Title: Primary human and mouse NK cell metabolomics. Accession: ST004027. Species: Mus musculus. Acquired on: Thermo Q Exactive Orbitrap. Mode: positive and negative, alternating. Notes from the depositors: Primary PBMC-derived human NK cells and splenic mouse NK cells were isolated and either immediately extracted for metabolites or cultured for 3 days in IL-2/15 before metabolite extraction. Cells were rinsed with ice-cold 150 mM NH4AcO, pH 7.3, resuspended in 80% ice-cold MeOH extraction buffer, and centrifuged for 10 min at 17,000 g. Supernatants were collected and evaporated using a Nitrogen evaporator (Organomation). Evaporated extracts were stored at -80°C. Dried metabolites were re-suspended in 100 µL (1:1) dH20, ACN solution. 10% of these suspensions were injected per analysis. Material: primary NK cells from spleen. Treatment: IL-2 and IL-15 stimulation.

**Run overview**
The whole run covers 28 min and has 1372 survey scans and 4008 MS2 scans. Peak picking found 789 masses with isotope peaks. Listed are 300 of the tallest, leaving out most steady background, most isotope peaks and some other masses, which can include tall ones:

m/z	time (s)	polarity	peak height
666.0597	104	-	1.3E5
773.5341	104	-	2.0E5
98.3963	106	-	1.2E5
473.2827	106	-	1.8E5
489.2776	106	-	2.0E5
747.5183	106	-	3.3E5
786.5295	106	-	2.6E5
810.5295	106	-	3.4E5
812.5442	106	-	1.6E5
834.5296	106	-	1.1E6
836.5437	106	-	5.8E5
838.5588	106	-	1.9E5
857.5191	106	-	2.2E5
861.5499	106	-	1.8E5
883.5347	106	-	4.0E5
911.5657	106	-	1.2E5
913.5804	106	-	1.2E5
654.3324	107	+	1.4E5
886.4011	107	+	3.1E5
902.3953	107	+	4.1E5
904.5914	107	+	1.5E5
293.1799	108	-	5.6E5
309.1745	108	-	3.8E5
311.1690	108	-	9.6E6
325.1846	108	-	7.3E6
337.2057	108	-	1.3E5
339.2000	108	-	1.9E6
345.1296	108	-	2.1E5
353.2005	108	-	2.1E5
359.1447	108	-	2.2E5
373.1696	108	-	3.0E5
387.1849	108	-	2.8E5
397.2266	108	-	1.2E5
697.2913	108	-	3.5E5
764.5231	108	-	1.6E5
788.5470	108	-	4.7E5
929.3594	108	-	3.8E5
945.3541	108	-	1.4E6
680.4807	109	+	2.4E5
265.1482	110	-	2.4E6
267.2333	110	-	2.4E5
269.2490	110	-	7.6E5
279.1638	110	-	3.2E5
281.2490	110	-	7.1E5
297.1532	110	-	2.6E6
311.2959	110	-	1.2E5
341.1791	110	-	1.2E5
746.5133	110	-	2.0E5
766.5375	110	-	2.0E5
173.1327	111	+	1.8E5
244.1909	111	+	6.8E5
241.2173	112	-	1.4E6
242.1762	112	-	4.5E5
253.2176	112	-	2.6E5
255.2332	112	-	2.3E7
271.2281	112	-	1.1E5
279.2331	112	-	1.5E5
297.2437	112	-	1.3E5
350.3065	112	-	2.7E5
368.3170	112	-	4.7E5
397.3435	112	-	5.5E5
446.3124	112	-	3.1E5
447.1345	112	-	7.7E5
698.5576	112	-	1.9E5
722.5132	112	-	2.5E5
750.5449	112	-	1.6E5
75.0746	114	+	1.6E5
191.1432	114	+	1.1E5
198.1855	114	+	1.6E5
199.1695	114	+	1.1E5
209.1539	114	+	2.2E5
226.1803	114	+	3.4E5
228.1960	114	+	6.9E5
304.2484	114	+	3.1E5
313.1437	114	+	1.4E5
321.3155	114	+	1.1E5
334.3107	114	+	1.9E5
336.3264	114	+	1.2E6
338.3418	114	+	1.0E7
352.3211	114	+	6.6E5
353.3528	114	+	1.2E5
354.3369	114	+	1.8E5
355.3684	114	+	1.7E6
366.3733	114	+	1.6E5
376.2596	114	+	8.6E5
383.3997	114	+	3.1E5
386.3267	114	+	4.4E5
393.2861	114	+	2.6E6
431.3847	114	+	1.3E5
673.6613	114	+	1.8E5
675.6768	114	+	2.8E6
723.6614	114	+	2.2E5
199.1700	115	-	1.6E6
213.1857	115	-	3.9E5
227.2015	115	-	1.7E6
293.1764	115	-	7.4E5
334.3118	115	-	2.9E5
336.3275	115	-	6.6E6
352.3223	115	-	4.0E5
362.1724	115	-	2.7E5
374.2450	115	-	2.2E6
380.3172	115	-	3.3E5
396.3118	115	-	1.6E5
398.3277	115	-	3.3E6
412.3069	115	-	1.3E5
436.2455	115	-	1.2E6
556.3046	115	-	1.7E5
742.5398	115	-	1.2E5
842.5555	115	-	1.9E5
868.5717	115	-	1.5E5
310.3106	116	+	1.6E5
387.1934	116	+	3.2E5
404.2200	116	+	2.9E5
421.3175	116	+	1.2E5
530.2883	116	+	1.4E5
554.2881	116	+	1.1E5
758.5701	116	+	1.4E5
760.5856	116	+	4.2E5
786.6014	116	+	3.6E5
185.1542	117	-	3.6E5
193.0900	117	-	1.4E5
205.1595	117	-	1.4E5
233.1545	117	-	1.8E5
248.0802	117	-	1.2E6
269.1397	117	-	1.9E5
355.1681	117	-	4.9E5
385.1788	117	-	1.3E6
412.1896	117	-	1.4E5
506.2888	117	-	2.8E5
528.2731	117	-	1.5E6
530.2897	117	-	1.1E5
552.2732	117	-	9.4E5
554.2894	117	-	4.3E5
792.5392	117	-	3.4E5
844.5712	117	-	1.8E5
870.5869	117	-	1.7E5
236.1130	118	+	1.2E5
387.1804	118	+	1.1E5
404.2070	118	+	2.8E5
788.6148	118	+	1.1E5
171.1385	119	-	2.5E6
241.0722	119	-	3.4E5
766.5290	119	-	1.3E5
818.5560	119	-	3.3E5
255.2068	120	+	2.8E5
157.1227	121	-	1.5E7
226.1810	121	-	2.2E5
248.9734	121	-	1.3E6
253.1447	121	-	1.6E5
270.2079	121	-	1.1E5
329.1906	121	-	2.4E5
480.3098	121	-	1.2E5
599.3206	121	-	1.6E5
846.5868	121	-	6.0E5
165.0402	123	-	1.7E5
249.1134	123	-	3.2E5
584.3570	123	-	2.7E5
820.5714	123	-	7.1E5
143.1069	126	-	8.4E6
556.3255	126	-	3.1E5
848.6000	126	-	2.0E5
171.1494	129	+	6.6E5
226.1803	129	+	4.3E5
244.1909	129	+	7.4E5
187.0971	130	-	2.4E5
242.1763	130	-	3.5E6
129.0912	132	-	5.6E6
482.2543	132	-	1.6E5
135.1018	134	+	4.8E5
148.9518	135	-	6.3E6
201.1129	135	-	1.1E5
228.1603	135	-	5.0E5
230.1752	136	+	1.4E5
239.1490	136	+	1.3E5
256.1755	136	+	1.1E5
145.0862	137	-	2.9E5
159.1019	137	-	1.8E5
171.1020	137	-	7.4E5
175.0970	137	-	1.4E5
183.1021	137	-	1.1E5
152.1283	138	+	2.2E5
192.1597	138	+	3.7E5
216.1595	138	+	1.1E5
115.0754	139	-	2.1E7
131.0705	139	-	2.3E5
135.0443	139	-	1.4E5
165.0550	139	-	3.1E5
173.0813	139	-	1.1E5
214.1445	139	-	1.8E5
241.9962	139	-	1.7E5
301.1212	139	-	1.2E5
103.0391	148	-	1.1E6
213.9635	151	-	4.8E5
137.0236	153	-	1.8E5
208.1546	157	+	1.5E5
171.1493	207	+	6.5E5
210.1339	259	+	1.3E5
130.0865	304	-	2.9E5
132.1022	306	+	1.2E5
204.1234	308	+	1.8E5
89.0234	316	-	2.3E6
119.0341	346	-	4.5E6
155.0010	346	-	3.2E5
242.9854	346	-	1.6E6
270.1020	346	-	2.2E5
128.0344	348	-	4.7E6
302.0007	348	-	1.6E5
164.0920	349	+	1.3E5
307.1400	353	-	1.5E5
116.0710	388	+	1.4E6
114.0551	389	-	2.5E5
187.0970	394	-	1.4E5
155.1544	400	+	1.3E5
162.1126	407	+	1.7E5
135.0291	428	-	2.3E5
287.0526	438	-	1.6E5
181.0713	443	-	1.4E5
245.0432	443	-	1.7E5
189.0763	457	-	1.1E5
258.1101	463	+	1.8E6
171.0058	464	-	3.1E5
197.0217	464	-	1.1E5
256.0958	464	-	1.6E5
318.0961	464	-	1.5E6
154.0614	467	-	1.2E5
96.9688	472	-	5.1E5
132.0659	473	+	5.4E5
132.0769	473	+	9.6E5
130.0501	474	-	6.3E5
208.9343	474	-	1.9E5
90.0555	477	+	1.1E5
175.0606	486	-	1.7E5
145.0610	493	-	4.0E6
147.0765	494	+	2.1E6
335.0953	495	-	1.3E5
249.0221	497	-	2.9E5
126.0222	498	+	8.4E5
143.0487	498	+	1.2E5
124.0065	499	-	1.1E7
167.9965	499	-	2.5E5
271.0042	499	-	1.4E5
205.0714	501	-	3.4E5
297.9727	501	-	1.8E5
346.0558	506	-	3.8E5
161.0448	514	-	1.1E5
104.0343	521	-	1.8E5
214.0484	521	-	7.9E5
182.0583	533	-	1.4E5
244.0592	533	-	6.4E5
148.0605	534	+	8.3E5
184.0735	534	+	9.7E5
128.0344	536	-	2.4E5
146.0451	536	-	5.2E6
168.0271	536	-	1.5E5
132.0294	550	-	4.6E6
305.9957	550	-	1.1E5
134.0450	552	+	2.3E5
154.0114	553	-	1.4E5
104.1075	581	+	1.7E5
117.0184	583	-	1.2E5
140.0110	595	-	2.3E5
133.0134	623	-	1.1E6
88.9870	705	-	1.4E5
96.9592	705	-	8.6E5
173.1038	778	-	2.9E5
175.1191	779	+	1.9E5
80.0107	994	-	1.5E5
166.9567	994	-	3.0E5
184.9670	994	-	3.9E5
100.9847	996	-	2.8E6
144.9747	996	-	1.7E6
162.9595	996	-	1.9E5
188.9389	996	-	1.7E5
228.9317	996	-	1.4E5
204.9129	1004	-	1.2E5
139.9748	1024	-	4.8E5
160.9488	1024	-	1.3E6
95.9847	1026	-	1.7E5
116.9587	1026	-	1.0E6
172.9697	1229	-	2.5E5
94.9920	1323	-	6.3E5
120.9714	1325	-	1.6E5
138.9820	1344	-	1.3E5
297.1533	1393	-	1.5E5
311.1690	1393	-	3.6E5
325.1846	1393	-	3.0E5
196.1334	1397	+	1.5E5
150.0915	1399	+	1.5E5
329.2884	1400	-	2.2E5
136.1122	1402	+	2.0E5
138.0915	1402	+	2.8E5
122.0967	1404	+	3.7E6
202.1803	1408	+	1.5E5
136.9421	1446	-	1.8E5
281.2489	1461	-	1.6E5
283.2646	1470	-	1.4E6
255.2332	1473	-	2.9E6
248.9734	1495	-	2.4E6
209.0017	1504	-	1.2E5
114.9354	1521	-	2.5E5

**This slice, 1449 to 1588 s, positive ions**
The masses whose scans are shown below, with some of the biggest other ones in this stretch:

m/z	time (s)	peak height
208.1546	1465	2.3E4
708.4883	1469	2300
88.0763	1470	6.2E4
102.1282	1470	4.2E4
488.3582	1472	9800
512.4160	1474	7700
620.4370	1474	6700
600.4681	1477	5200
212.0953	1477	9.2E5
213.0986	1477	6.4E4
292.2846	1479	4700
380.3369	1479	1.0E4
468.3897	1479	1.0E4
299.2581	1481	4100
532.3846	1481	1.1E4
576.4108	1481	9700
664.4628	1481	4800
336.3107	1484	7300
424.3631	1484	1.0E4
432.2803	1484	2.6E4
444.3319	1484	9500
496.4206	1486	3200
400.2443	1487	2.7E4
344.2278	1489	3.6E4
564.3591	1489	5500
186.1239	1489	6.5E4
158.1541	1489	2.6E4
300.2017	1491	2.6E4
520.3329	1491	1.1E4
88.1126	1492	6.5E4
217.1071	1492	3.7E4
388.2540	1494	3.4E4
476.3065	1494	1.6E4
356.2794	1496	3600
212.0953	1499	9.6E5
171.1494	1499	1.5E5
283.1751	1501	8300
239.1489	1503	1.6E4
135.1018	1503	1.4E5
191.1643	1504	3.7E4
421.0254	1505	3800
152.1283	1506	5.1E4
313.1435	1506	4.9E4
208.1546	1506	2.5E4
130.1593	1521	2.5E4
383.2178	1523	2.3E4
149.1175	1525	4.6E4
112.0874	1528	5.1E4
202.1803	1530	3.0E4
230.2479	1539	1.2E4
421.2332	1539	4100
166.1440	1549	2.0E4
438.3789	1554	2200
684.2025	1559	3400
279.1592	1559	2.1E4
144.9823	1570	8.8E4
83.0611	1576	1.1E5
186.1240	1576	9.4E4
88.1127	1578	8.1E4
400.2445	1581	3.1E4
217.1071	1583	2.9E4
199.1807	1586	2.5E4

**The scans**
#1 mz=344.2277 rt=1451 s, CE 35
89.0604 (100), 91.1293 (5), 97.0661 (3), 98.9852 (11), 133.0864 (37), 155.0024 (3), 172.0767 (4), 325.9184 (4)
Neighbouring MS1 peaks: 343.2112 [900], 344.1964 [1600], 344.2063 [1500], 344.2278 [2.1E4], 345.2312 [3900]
Fragments: 133.0864 C6H13O3+, 89.0604 C4H9O2+. C14H30O8, seen as [M+NH4]+; assigned to heptaethylene glycol, OCCOCCOCCOCCOCCOCCOCCO. Class: Organooxygen compounds.
Chance of each structure for C14H30O8 [M+NH4]+:
- heptaethylene glycol, OCCOCCOCCOCCOCCOCCOCCO, p=0.92
- other, p=0.08

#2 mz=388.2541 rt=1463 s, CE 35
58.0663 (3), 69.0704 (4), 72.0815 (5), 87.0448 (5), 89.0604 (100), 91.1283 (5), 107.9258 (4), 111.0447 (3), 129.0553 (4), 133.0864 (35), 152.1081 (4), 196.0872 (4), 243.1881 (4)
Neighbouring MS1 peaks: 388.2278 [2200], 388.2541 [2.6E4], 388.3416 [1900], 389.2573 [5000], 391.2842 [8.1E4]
[M+NH4]+ of C16H34O9, probably Octaethylene glycol, OCCOCCOCCOCCOCCOCCOCCOCCO. Class: Organooxygen compounds.
Chance of each structure for C16H34O9 [M+NH4]+:
- Octaethylene glycol, OCCOCCOCCOCCOCCOCCOCCOCCO, p=0.88
- other, p=0.12

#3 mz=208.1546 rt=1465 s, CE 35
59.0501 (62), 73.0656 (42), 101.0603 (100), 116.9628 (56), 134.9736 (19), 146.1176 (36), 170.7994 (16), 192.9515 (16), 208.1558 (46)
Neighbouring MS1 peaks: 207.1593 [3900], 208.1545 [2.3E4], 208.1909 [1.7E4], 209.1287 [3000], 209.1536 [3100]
Tentative composition C9H22NO4+. The spectrum may be mixed.

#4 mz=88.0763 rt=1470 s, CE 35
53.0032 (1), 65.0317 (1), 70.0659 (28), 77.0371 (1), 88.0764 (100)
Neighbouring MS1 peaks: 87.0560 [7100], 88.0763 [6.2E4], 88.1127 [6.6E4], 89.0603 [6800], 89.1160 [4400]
Ion C4H10NO+, likely [M+H]+ of C4H9NO; structure open. The spectrum may be mixed.
Chance of each structure for C4H9NO [M+H]+:
- 2-(1-Aziridinyl)ethanol, OCCN1CC1, p=0.28
- (1-methylaziridin-2-yl)methanol, CN1CC1CO, p=0.07
- 1-(methylamino)prop-2-en-1-ol, C=CC(O)NC, p=0.06
- other, p=0.59

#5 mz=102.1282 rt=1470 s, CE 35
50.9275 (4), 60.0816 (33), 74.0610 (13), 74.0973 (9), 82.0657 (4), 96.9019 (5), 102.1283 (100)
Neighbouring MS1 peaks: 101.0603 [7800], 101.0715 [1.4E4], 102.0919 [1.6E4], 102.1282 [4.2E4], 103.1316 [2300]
Ion formula C6H16N+; adduct and structure open. Class: Organonitrogen compounds. A better scan would help confirm this.

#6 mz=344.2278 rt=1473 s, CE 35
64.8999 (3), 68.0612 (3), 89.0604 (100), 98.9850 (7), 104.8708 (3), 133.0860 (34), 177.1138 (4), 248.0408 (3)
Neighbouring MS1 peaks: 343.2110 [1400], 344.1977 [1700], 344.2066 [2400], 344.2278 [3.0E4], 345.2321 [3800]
C14H30O8, seen as [M+NH4]+; assigned to heptaethylene glycol, OCCOCCOCCOCCOCCOCCOCCO. Class: Organooxygen compounds.
Chance of each structure for C14H30O8 [M+NH4]+:
- heptaethylene glycol, OCCOCCOCCOCCOCCOCCOCCO, p=0.93
- other, p=0.07

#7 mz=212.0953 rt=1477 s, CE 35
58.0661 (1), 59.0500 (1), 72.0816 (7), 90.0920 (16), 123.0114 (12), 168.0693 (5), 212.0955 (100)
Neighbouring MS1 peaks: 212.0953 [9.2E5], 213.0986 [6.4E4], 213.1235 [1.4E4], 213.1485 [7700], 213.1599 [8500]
Ion formula C7H18NO4S+; adduct and structure open. Class: Organic sulfonic acids and derivatives.

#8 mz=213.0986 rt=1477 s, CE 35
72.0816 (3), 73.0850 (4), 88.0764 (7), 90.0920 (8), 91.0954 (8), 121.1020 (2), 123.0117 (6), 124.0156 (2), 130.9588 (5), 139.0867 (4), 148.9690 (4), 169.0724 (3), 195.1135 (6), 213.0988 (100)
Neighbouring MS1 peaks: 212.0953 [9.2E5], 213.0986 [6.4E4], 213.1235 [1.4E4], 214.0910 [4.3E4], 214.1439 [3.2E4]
Ion formula C7H18NO4S+; adduct and structure open. What was isolated is the M+1 isotope of that ion.

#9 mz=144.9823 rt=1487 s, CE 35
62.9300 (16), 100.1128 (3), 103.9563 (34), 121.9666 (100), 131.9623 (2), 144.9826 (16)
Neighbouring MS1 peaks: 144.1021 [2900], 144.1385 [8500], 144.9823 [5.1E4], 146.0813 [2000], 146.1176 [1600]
Reads as inorganic or metal-containing ion.

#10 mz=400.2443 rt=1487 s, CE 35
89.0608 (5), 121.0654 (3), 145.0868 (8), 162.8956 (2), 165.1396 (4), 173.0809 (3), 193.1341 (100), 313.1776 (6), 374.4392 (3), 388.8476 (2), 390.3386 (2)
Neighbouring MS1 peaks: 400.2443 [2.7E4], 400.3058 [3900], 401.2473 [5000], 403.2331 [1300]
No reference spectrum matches. Tentative formulas, best first: C19H34N3O6+, score 0.30.

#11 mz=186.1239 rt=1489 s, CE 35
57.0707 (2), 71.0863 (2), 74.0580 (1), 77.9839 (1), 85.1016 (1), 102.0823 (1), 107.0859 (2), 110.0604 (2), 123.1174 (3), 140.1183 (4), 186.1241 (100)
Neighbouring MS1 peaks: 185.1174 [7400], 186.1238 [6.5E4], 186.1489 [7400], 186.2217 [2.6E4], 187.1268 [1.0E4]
Peaks explained: 140.1183 C7H14N3+, 110.0604 C6H8NO+. Tentative composition C8H16N3O2+.

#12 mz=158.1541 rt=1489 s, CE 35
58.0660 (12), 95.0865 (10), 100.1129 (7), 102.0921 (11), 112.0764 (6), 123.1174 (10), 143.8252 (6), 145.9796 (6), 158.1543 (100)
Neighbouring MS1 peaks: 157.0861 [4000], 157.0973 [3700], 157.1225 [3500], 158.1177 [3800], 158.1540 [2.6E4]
Fragment formulas: 102.0921 C5H12NO+, 58.0660 C3H8N+. Tentative composition C9H20NO+.
Chance of each structure for C9H19NO [M+H]+:
- 2,2,6,6-Tetramethyl-4-piperidinol, CC1(C)CC(O)CC(C)(C)N1, p=0.13
- other, p=0.87

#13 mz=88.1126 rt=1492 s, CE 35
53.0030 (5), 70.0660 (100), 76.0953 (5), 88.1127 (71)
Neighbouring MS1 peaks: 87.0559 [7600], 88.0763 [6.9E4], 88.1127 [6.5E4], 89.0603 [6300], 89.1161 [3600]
Tentative composition C5H14N+. The spectrum may be mixed.

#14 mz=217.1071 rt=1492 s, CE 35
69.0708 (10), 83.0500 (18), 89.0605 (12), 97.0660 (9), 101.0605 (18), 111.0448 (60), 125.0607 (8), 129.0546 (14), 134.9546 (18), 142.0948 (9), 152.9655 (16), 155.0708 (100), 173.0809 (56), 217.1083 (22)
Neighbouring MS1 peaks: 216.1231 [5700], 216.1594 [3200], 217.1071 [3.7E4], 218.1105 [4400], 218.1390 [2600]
Fragments: 173.0809 C8H13O4+, 155.0708 C8H11O3+, 129.0546 C6H9O3+, 111.0448 C6H7O2+, 101.0605 C5H9O2+, 83.0500 C5H7O+. [M+H]+ of C10H16O5; a weak lead is Lactone G (AA-DEG), O=C1CCCCC(=O)OCCOCCO1 or something close to it.
Chance of each structure for C10H16O5 [M+H]+:
- Lactone G (AA-DEG), O=C1CCCCC(=O)OCCOCCO1, p=0.30
- other, p=0.70

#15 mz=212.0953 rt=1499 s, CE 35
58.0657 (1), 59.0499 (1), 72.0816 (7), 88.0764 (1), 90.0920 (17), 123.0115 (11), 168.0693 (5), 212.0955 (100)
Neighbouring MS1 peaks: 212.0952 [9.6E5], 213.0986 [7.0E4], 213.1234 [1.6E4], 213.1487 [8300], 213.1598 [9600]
Ion formula C7H18NO4S+; adduct and structure open. Class: Organic sulfonic acids and derivatives.

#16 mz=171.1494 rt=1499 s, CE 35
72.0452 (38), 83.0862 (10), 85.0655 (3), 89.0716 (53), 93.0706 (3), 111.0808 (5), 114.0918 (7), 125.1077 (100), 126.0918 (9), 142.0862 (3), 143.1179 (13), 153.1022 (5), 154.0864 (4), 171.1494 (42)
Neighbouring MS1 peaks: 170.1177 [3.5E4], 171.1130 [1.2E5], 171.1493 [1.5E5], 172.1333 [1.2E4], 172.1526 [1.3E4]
Ion C9H19N2O+, likely [M+H]+ of C9H18N2O; structure open.

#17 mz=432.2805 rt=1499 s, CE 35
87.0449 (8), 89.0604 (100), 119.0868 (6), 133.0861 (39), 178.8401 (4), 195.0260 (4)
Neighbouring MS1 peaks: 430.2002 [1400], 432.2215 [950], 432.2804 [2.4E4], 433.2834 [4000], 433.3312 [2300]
[M+NH4]+ of C18H38O10, probably Nonaethylene glycol, OCCOCCOCCOCCOCCOCCOCCOCCOCCO. Class: Organooxygen compounds.
Chance of each structure for C18H38O10 [M+NH4]+:
- Nonaethylene glycol, OCCOCCOCCOCCOCCOCCOCCOCCOCCO, p=0.85
- other, p=0.15

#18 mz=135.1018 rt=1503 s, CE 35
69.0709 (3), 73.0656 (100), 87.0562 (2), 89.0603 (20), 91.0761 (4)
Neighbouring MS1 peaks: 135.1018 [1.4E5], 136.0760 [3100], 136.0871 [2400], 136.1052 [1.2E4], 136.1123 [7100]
Tentatively 2-(2-Ethoxyethoxy)ethanol, CCOCCOCCO (C6H14O3, [M+H]+). Class: Organooxygen compounds.
Chance of each structure for C6H14O3 [M+H]+:
- 2-(2-Ethoxyethoxy)ethanol, CCOCCOCCO, p=0.53
- other, p=0.47

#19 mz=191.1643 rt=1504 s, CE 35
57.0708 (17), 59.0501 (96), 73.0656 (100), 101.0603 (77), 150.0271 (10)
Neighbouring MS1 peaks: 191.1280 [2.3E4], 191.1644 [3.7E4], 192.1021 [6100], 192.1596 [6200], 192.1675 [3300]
Peaks explained: 101.0603 C5H9O2+, 73.0656 C4H9O+, 59.0501 C3H7O+, 57.0708 C4H9+. Ion C10H23O3+, likely [M+H]+ of C10H22O3; structure open.
Chance of each structure for C10H22O3 [M+H]+:
- 4-(3-propoxypropoxy)butan-1-ol, CCCOCCCOCCCCO, p=0.28
- CC(C)OCCCCOCCCO (in silico), p=0.03
- other, p=0.69

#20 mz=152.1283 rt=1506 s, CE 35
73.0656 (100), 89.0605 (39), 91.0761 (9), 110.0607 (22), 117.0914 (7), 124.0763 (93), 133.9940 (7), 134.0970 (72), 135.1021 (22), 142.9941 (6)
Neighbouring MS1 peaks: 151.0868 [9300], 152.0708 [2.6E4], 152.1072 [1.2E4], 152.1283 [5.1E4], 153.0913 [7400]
[M+NH4]+ of C6H14O3; a weak lead is 2-(2-Ethoxyethoxy)ethanol, CCOCCOCCO or something close to it.

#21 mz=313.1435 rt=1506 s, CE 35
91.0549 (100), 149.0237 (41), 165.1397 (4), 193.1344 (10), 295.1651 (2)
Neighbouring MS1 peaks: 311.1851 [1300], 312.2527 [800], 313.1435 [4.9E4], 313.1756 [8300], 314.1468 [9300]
Assigned ions: 149.0237 C8H5O3+, 91.0549 C7H7+. [M+H]+ of C19H20O4; probably Benzyl butyl phthalate, CCCCOC(=O)c1ccccc1C(=O)OCc1ccccc1 or a near isomer. Class: Benzene and substituted derivatives.

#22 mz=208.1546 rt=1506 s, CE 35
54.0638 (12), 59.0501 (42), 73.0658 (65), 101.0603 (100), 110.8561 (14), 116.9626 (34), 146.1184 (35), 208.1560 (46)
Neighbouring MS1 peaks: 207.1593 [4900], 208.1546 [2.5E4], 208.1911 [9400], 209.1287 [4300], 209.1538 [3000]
Tentative composition C9H22NO4+.

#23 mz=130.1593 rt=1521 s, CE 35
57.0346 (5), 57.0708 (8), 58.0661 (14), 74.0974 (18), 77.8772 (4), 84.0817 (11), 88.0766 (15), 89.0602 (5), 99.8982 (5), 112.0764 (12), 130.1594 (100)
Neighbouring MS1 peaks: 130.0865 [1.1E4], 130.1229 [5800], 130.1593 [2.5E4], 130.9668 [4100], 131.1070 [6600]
Ion formula C8H20N+; adduct and structure open.

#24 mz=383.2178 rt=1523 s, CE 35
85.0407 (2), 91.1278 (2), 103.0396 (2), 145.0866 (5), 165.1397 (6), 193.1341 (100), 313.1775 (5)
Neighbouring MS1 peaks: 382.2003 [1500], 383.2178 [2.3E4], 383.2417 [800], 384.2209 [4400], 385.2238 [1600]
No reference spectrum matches. Tentative formulas, best first: C19H31N2O6+, score 0.36.

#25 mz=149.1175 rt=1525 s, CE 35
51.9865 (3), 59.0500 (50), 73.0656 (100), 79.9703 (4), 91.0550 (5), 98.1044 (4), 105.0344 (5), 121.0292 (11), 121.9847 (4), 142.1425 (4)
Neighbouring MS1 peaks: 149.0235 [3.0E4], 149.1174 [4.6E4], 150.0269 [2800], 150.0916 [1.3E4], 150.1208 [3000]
Tentative composition C7H17O3+. The call may need more than this one scan.
Chance of each structure for C7H16O3 [M+H]+:
- 1-(1-methoxypropan-2-yloxy)propan-2-ol, COCC(C)OCC(C)O, p=0.15
- other, p=0.85

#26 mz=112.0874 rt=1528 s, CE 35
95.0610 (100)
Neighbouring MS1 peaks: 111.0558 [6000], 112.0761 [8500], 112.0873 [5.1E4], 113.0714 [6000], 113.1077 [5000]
Ion C5H10N3+, likely [M+H]+ of C5H9N3; structure open.

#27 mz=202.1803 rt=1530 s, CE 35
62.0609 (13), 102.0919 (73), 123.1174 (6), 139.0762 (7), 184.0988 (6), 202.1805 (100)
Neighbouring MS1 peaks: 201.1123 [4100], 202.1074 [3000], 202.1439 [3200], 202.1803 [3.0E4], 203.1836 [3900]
Tentatively 4-Hydroxy-1-(2-hydroxyethyl)-2,2,6,6-tetramethylpiperidine, CC1(C)CC(O)CC(C)(C)N1CCO (C11H23NO2, [M+H]+).
Chance of each structure for C11H23NO2 [M+H]+:
- 4-Hydroxy-1-(2-hydroxyethyl)-2,2,6,6-tetramethylpiperidine, CC1(C)CC(O)CC(C)(C)N1CCO, p=0.63
- 1-(methoxymethyl)-2,2,6,6-tetramethylpiperidin-4-ol, COCN1C(C)(C)CC(O)CC1(C)C, p=0.03
- other, p=0.34

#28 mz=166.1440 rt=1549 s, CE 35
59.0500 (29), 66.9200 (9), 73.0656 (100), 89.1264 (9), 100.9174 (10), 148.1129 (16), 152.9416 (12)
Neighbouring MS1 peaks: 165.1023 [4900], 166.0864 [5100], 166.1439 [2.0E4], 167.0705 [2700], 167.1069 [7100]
Fragments: 73.0656 C4H9O+, 59.0500 C3H7O+. Tentative composition C7H20NO3+.

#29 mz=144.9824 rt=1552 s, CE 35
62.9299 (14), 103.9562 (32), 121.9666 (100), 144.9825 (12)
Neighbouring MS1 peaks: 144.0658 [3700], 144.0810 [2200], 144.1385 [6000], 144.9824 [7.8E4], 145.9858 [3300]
Reads as inorganic or metal-containing ion.

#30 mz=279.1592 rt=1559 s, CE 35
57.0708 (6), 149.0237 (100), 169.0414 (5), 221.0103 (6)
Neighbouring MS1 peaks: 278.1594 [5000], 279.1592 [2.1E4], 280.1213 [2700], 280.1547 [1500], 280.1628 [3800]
Assigned product ions: 149.0237 C8H5O3+, 57.0708 C4H9+. Ion C16H23O4+, likely [M+H]+ of C16H22O4; structure open. Class: Benzene and substituted derivatives.

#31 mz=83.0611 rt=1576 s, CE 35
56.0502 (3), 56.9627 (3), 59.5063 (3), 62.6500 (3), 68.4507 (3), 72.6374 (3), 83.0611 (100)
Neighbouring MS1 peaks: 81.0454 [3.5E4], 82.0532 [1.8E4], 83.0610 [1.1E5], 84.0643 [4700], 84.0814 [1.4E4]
Tentative composition C4H7N2+.

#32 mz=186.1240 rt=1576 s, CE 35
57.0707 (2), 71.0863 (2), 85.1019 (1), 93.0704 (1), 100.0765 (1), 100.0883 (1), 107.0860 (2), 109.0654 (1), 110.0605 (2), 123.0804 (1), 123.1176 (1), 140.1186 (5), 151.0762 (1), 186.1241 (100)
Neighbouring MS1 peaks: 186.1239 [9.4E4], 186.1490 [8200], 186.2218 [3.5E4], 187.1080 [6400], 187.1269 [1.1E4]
Peaks explained: 140.1186 C7H14N3+, 71.0863 C5H11+, 57.0707 C4H9+. Tentative composition C8H16N3O2+.

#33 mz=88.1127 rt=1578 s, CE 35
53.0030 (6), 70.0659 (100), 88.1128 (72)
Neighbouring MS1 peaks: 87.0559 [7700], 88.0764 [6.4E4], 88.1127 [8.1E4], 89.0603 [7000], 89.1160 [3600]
Ion formula C5H14N+; adduct and structure open.

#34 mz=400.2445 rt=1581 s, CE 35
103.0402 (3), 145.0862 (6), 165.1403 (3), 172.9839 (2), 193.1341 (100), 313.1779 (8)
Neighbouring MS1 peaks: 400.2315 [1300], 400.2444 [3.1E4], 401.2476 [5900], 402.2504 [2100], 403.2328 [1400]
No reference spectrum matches. Tentative formulas, best first: C19H34N3O6+, score 0.33; C17H39NO7P+, score 0.19.

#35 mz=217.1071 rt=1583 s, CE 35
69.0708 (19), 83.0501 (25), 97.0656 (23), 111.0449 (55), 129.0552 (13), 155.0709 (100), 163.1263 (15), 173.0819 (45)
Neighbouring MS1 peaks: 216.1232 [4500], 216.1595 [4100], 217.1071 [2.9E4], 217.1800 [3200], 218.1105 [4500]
Tentatively Lactone G (AA-DEG), O=C1CCCCC(=O)OCCOCCO1 (C10H16O5, [M+H]+). A better scan would help confirm this.
Chance of each structure for C10H16O5 [M+H]+:
- Lactone G (AA-DEG), O=C1CCCCC(=O)OCCOCCO1, p=0.58
- other, p=0.42

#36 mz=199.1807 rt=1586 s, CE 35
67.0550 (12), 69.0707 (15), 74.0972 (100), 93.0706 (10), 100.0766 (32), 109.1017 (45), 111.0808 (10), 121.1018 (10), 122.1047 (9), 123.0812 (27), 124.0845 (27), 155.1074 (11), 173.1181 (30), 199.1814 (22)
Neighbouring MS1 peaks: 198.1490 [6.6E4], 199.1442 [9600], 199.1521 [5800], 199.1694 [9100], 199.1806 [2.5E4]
Ion formula C11H23N2O+; adduct and structure open. This ion alone may not settle the call.

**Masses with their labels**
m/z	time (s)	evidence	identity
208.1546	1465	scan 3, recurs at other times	tentatively C9H22NO4+ (the spectrum may be mixed) (perhaps background, or a peak's tail)
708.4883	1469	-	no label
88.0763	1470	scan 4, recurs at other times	probably C4H9NO [M+H]+ (the spectrum may be mixed) (perhaps background, or a peak's tail)
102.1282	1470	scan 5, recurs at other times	probably C6H16N+ (perhaps background, or a peak's tail)
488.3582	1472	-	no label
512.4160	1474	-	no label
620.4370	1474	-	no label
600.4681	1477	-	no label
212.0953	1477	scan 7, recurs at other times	C7H18NO4S+ (perhaps background, or a peak's tail)
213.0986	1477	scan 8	perhaps an isotope peak of C7H18NO4S+
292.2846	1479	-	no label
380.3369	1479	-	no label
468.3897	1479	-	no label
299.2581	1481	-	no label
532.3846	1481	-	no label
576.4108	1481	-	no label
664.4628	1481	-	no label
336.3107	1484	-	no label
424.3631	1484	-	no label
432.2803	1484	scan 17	likely Nonaethylene glycol, C18H38O10 [M+NH4]+, usually a lab contaminant
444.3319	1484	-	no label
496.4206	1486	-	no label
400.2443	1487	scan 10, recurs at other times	no label (perhaps background, or a peak's tail)
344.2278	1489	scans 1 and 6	heptaethylene glycol, C14H30O8 [M+NH4]+, usually a lab contaminant
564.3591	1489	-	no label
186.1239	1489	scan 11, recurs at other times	tentatively C8H16N3O2+ (perhaps background, or a peak's tail)
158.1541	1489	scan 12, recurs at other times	tentatively C9H20NO+ (perhaps background, or a peak's tail)
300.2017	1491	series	likely an ethoxylated polymer, one of a series 44.026 Da apart in neutral mass
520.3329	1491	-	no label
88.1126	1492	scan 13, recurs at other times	tentatively C5H14N+ (the spectrum may be mixed) (perhaps background, or a peak's tail)
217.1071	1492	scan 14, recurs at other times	tentatively Lactone G (AA-DEG) or an isomer, C10H16O5 [M+H]+, usually a lab contaminant (perhaps background, or a peak's tail)
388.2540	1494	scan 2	likely Octaethylene glycol, C16H34O9 [M+NH4]+, usually a lab contaminant
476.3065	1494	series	likely an ethoxylated polymer, one of a series 44.026 Da apart in neutral mass
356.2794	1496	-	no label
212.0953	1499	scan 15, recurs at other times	C7H18NO4S+ (perhaps background, or a peak's tail)
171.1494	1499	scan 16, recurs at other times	probably C9H18N2O [M+H]+ (perhaps background, or a peak's tail)
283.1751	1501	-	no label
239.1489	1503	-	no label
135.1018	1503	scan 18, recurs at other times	tentatively 2-(2-Ethoxyethoxy)ethanol, C6H14O3 [M+H]+, usually a lab contaminant (perhaps background, or a peak's tail)
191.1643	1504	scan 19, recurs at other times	probably C10H22O3 [M+H]+ (perhaps background, or a peak's tail)
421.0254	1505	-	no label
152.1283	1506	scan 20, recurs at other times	tentatively 2-(2-Ethoxyethoxy)ethanol or an isomer, C6H14O3 [M+NH4]+, usually a lab contaminant (perhaps background, or a peak's tail)
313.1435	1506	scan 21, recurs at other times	likely Benzyl butyl phthalate or an isomer, C19H20O4 [M+H]+, usually a lab contaminant (perhaps background, or a peak's tail)
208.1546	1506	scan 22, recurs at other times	tentatively C9H22NO4+ (perhaps background, or a peak's tail)
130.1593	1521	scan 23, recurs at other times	probably C8H20N+ (perhaps background, or a peak's tail)
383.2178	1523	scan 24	no label
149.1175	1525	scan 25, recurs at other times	tentatively C7H17O3+ (perhaps background, or a peak's tail)
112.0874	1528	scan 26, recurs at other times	probably C5H9N3 [M+H]+ (perhaps background, or a peak's tail)
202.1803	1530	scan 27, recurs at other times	tentatively 4-Hydroxy-1-(2-hydroxyethyl)-2,2,6,6-tetramethylpiperidine, C11H23NO2 [M+H]+, usually a lab contaminant (perhaps background, or a peak's tail)
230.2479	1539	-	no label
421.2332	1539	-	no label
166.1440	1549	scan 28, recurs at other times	tentatively C7H20NO3+ (perhaps background, or a peak's tail)
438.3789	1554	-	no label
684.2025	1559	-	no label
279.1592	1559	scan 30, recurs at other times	probably C16H22O4 [M+H]+ (perhaps background, or a peak's tail)
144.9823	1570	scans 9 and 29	probably an inorganic or metal-containing ion
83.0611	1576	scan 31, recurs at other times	tentatively C4H7N2+ (perhaps background, or a peak's tail)
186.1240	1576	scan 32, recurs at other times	tentatively C8H16N3O2+ (perhaps background, or a peak's tail)
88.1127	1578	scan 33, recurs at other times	probably C5H14N+ (perhaps background, or a peak's tail)
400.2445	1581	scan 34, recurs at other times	no label (perhaps background, or a peak's tail)
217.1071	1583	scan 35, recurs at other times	tentatively Lactone G (AA-DEG), C10H16O5 [M+H]+, usually a lab contaminant (perhaps background, or a peak's tail)
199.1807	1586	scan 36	probably C11H23N2O+